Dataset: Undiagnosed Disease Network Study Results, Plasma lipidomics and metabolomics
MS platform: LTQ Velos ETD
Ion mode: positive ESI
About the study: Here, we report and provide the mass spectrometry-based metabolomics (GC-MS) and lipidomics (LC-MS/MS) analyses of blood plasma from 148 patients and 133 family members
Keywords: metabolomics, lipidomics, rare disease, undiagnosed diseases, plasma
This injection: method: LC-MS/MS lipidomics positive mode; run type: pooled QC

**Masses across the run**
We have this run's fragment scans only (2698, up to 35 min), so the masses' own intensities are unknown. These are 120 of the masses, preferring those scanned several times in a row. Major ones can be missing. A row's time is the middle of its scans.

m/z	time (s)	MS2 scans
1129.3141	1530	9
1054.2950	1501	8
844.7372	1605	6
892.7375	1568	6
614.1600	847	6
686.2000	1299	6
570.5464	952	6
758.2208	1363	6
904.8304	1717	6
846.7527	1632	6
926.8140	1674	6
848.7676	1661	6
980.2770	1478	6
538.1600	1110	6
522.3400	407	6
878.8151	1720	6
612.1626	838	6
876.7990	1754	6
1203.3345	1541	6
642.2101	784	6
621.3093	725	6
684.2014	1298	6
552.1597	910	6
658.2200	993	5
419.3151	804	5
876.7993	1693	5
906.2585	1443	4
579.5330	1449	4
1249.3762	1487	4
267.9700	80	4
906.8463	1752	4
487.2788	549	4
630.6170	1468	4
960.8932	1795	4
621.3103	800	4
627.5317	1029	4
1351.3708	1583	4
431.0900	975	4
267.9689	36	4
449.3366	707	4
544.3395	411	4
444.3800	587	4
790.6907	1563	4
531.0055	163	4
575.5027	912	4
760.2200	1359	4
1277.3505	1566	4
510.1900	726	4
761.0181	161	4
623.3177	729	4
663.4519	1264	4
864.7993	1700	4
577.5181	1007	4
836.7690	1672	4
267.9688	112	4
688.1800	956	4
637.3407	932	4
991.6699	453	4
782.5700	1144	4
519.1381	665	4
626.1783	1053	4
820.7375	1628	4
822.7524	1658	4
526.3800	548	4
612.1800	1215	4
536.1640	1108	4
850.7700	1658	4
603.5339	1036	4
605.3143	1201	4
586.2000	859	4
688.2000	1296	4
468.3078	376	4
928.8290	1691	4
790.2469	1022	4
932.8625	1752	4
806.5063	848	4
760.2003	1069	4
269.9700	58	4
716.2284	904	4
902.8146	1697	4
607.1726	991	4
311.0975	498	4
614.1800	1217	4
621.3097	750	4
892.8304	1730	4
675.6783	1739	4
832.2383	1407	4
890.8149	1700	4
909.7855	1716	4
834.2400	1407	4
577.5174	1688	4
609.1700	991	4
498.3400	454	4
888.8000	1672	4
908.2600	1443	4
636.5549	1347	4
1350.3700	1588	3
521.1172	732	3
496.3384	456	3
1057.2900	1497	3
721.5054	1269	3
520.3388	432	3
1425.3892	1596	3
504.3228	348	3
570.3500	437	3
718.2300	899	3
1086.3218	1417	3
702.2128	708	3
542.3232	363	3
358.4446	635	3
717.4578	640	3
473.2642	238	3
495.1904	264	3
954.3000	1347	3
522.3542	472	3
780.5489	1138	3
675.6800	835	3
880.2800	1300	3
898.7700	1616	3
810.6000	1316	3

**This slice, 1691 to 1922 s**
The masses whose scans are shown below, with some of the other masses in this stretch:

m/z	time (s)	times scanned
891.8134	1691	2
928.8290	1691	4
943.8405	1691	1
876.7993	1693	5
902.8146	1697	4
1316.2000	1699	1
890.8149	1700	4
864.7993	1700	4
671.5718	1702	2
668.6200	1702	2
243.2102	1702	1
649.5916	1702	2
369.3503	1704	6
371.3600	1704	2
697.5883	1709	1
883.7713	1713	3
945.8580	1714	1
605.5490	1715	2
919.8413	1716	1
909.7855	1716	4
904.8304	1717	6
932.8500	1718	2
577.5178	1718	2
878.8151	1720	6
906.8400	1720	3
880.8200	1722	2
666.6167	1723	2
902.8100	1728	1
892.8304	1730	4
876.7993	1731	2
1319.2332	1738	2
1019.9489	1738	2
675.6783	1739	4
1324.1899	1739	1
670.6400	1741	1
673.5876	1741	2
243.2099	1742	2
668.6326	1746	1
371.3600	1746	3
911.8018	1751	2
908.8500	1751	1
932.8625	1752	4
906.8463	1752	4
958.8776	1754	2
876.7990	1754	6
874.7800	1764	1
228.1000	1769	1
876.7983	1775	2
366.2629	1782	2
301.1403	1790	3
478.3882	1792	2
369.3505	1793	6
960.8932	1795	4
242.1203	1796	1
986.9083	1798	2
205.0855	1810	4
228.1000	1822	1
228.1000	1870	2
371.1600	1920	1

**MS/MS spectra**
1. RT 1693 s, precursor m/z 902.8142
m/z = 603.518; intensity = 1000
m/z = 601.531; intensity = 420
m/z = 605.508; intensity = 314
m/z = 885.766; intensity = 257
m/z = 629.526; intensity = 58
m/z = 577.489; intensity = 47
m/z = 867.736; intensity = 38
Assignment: Ion formula C57H108NO6+; adduct and structure open. This scan alone may not settle the call.

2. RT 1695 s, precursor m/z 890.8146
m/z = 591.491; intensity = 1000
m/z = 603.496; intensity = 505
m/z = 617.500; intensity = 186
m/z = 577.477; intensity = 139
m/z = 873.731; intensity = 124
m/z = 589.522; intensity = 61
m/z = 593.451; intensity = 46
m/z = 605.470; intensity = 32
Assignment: Ion formula C56H108NO6+; adduct and structure open. This scan alone may not settle the call.

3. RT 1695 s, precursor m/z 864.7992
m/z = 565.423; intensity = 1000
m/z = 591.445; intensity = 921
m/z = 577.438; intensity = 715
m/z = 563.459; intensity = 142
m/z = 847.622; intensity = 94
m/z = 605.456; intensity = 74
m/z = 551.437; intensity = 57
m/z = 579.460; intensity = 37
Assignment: Best ion formula, uncertain: C54H106NO6+. This scan alone may not settle the call. Some main peaks are unassigned, so the spectrum may be mixed.

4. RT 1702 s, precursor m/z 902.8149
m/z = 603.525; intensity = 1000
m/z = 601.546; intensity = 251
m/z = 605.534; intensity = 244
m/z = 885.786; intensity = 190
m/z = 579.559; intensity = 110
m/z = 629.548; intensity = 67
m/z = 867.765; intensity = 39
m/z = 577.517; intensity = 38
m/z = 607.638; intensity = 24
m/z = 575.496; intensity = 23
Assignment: Ion formula C57H108NO6+; adduct and structure open.

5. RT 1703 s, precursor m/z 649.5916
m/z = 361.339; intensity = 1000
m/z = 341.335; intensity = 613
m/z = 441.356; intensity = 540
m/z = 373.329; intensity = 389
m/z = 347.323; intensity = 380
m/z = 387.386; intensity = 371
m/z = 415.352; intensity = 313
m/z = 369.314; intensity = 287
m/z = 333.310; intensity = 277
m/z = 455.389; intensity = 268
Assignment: Best ion formula, uncertain: C45H77O2+. This scan alone may not settle the call. Some main peaks are unassigned, so the spectrum may be mixed.

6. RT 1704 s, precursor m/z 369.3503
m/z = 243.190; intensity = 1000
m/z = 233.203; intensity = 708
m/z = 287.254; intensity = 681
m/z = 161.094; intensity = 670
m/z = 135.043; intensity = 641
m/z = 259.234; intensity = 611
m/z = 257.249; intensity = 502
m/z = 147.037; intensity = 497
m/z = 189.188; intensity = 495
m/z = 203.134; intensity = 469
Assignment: Best ion formula, uncertain: C27H45+. This scan alone may not settle the call. Some main peaks are unassigned, so the spectrum may be mixed.

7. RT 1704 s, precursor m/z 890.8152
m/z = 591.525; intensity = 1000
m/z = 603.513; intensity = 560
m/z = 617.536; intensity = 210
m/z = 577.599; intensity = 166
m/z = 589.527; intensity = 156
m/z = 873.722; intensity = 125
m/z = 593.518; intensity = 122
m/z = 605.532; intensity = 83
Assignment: Ion formula C56H108NO6+; adduct and structure open. This scan alone may not settle the call.

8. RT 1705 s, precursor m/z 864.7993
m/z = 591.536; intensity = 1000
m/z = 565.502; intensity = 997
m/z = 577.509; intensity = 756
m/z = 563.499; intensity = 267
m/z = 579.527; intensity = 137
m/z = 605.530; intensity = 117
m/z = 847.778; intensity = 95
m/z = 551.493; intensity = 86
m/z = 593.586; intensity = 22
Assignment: Best ion formula, uncertain: C54H106NO6+.

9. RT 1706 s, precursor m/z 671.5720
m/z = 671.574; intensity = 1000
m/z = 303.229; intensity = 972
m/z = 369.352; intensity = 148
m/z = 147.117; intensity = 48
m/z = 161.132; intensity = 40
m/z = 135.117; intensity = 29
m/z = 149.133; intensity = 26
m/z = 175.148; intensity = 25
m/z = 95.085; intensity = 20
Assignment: A weak lead: CE 18:2, C45H76O2, [M+Na]+.
Peak assignments:
671.574 = C45H76NaO2+ precursor
369.352 = C27H45+
303.229 = C18H32NaO2+
161.132 = C12H17+
147.117 = C11H15+

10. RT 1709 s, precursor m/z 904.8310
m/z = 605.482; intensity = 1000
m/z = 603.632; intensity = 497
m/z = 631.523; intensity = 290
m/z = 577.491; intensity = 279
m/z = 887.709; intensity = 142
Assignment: Best ion formula, uncertain: C57H110NO6+. Some main peaks are unassigned, so the spectrum may be mixed.

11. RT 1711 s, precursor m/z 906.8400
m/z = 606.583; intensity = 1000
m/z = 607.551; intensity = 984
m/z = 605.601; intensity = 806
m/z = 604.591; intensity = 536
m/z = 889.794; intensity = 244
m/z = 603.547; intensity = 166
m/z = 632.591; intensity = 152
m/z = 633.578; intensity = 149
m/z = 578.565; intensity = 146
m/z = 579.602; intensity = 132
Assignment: Best ion formula, uncertain: C57H110NO6+. The selected precursor is its M+2 isotope peak.

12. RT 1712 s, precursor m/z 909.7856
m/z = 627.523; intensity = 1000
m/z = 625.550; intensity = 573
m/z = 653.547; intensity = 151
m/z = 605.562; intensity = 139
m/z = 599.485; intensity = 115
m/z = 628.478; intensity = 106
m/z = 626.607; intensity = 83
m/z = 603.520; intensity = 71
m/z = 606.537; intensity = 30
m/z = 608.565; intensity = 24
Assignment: Ion formula C57H106NaO6+; adduct and structure open. This scan alone may not settle the call.

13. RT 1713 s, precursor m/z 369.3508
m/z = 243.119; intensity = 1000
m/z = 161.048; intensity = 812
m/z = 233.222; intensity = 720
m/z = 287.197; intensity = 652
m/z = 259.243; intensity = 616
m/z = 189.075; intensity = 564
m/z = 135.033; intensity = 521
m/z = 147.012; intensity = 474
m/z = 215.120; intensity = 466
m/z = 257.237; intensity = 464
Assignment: Ion formula C27H45+; adduct and structure open. This scan alone may not settle the call. Some main peaks are unassigned, so the spectrum may be mixed.

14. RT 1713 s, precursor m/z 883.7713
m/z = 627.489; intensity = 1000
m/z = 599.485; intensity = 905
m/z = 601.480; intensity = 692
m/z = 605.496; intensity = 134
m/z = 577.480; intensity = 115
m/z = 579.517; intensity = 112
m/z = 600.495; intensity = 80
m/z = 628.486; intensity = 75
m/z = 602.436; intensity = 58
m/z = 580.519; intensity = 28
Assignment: Best ion formula, uncertain: C55H104NaO6+. This scan alone may not settle the call. Some main peaks are unassigned, so the spectrum may be mixed.

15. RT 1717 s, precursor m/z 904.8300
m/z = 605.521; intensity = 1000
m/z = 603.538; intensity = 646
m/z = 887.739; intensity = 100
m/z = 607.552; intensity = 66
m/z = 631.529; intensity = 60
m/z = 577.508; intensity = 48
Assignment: Best ion formula, uncertain: C57H110NO6+. This scan alone may not settle the call. Some main peaks are unassigned, so the spectrum may be mixed.

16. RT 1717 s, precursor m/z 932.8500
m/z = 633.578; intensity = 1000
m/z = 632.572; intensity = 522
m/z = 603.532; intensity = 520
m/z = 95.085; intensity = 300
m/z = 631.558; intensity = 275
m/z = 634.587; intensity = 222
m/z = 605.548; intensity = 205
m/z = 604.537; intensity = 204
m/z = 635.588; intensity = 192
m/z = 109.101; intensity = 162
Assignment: Ion formula C59H112NO6+; adduct and structure open. Likely class: Glycerolipids. The selected precursor is its M+2 isotope peak.

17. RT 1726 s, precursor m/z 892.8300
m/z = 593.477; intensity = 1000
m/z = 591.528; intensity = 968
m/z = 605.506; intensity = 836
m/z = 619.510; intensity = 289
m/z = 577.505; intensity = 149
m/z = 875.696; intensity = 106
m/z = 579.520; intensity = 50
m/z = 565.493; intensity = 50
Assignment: Ion formula C56H110NO6+; adduct and structure open. Some main peaks are unassigned, so the spectrum may be mixed.

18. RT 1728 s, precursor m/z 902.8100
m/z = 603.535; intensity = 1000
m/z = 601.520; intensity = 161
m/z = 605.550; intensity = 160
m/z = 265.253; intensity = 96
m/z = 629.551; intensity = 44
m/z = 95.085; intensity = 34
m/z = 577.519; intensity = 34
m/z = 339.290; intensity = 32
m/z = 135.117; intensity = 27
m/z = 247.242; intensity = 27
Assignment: C57H108NO6+; most likely C57H104O6 as [M+NH4]+. No structure assigned.
Peak assignments:
629.551 = C41H73O4+
605.550 = C39H73O4+
603.535 = C39H71O4+
601.520 = C39H69O4+
265.253 = C18H33O+

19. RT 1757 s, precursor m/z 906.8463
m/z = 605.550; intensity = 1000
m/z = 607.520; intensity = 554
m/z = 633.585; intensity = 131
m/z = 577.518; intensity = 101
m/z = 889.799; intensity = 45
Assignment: Best ion formula, uncertain: C57H112NO6+.
Peak assignments:
605.550 = C39H73O4+
577.518 = C37H69O4+

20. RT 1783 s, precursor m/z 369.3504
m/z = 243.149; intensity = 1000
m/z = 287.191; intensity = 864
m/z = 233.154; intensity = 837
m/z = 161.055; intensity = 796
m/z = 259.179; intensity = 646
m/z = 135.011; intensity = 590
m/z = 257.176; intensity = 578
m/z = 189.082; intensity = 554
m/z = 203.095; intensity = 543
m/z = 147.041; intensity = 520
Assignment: Ion formula C27H45+; adduct and structure open. This scan alone may not settle the call. Some main peaks are unassigned, so the spectrum may be mixed.

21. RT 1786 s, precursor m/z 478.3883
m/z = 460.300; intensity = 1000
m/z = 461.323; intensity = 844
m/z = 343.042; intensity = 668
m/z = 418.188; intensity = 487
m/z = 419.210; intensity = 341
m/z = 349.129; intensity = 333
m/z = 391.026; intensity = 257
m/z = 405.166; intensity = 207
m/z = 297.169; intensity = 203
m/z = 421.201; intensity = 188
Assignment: Best ion formula, uncertain: C29H52NO4+. This scan alone may not settle the call. Some main peaks are unassigned, so the spectrum may be mixed.

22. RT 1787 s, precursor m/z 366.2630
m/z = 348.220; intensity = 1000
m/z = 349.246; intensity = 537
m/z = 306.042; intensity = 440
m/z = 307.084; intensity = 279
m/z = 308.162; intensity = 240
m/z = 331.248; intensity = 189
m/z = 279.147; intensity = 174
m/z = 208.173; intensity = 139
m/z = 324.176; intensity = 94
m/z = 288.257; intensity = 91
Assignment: Best ion formula, uncertain: C21H36NO4+. Some main peaks are unassigned, so the spectrum may be mixed.

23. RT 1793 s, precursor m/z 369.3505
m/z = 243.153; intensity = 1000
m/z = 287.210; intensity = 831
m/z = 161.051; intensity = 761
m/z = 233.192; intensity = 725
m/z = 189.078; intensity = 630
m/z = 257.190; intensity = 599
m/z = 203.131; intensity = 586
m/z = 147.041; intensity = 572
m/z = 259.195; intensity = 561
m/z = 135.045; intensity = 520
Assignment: Ion formula C27H45+; adduct and structure open. This scan alone may not settle the call. Some main peaks are unassigned, so the spectrum may be mixed.

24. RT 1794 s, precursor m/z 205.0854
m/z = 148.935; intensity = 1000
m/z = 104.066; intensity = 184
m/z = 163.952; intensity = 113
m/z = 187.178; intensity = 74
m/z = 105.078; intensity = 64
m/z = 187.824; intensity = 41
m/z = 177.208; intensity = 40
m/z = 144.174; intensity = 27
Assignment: Ion formula C12H13O3+; adduct and structure open. This scan alone may not settle the call. Some main peaks are unassigned, so the spectrum may be mixed.

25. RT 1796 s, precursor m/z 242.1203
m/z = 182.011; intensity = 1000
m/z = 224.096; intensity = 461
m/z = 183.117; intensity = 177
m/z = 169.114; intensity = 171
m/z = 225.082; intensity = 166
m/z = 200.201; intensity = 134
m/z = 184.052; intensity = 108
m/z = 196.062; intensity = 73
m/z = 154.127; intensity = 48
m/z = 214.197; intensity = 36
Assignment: Best ion formula, uncertain: C12H20NO2S+. This scan alone may not settle the call. Some main peaks are unassigned, so the spectrum may be mixed.

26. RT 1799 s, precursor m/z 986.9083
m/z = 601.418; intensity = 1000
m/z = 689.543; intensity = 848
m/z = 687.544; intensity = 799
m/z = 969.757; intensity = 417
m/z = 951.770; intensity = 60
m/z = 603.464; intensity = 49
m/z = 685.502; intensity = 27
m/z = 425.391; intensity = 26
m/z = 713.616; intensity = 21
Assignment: Best ion formula, uncertain: C63H120NO6+. This scan alone may not settle the call. Some main peaks are unassigned, so the spectrum may be mixed.

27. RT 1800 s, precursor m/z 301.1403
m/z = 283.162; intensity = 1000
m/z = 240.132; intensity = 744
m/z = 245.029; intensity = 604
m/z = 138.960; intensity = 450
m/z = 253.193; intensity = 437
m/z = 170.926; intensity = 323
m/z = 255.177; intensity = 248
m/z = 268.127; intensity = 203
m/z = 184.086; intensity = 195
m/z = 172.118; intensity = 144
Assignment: Best ion formula, uncertain: C16H22NaO4+. This scan alone may not settle the call.

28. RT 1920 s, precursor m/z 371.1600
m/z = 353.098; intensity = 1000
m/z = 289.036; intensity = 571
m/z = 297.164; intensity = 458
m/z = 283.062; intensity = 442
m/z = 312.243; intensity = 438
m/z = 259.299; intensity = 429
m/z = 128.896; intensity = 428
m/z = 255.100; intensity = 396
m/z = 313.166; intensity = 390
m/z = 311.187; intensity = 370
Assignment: No formula scored well. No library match.

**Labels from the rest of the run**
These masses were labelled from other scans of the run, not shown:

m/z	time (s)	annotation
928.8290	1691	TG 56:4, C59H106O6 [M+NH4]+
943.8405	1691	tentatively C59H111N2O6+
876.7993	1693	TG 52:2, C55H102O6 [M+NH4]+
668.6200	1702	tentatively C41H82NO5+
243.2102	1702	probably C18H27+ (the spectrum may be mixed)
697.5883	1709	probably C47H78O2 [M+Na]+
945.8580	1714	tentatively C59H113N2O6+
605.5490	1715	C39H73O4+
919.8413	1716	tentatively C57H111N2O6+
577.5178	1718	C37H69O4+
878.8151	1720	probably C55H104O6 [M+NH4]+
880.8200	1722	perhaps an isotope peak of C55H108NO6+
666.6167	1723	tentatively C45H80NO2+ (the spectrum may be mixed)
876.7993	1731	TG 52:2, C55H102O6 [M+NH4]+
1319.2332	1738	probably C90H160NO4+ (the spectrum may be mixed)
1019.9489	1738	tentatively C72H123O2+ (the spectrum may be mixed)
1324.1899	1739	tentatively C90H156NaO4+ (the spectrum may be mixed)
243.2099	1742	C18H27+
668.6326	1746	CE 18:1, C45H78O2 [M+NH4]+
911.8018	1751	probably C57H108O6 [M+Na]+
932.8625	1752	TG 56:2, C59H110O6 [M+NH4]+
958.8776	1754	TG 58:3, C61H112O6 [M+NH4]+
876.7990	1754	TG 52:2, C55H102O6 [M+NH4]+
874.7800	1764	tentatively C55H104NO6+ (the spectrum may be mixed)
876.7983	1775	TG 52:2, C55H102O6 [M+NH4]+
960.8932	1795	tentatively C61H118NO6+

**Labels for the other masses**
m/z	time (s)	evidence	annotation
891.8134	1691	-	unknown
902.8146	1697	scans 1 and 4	probably C57H108NO6+
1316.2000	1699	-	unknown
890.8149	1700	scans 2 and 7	probably C56H108NO6+
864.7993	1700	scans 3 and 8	tentatively C54H106NO6+ (the spectrum may be mixed)
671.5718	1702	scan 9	tentatively CE 18:2, C45H76O2 [M+Na]+
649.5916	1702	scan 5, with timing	probably [M+H]+ of the molecule that gives 671.5718 (tentatively CE 18:2)
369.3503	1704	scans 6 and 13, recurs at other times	tentatively C27H45+ (the spectrum may be mixed) (perhaps background, or a peak's tail)
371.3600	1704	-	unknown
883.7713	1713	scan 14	tentatively C55H104NaO6+ (the spectrum may be mixed)
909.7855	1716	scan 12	probably C57H106NaO6+
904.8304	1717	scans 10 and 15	tentatively C57H110NO6+ (the spectrum may be mixed)
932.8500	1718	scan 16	perhaps an isotope peak of C59H112NO6+
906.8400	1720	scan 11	perhaps an isotope peak of C57H110NO6+
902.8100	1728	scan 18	probably C57H104O6 [M+NH4]+
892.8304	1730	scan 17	probably C56H110NO6+ (the spectrum may be mixed)
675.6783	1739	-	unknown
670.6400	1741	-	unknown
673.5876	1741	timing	probably [M+Na]+ of the molecule that gives 668.6326 (CE 18:1)
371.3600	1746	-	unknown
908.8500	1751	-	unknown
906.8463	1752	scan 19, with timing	probably [M+NH4]+ of the molecule that gives 911.8018 (C57H108O6)
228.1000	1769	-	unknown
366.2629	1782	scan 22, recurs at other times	tentatively C21H36NO4+ (the spectrum may be mixed) (perhaps background, or a peak's tail)
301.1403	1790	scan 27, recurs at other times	tentatively C16H22NaO4+ (perhaps background, or a peak's tail)
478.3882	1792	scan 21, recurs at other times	tentatively C29H52NO4+ (the spectrum may be mixed) (perhaps background, or a peak's tail)
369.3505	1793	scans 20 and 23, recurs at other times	probably C27H45+ (the spectrum may be mixed) (perhaps background, or a peak's tail)
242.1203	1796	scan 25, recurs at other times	tentatively C12H20NO2S+ (the spectrum may be mixed) (perhaps background, or a peak's tail)
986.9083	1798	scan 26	tentatively C63H120NO6+ (the spectrum may be mixed)
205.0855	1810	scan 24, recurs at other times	probably C12H13O3+ (the spectrum may be mixed) (perhaps background, or a peak's tail)
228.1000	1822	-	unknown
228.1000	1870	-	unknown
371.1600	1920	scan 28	unknown

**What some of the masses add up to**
- At 1702 s, 2 masses probably come from one molecule, tentatively CE 18:2 (C45H76O2): 671.5718 [M+Na]+ and 649.5916 [M+H]+.
- At 1746 s, 2 masses probably come from one molecule, CE 18:1 (C45H78O2): 668.6326 [M+NH4]+ and 673.5876 [M+Na]+.
- At 1751 s, 2 masses probably come from one molecule, C57H108O6: 911.8018 [M+Na]+ and 906.8463 [M+NH4]+.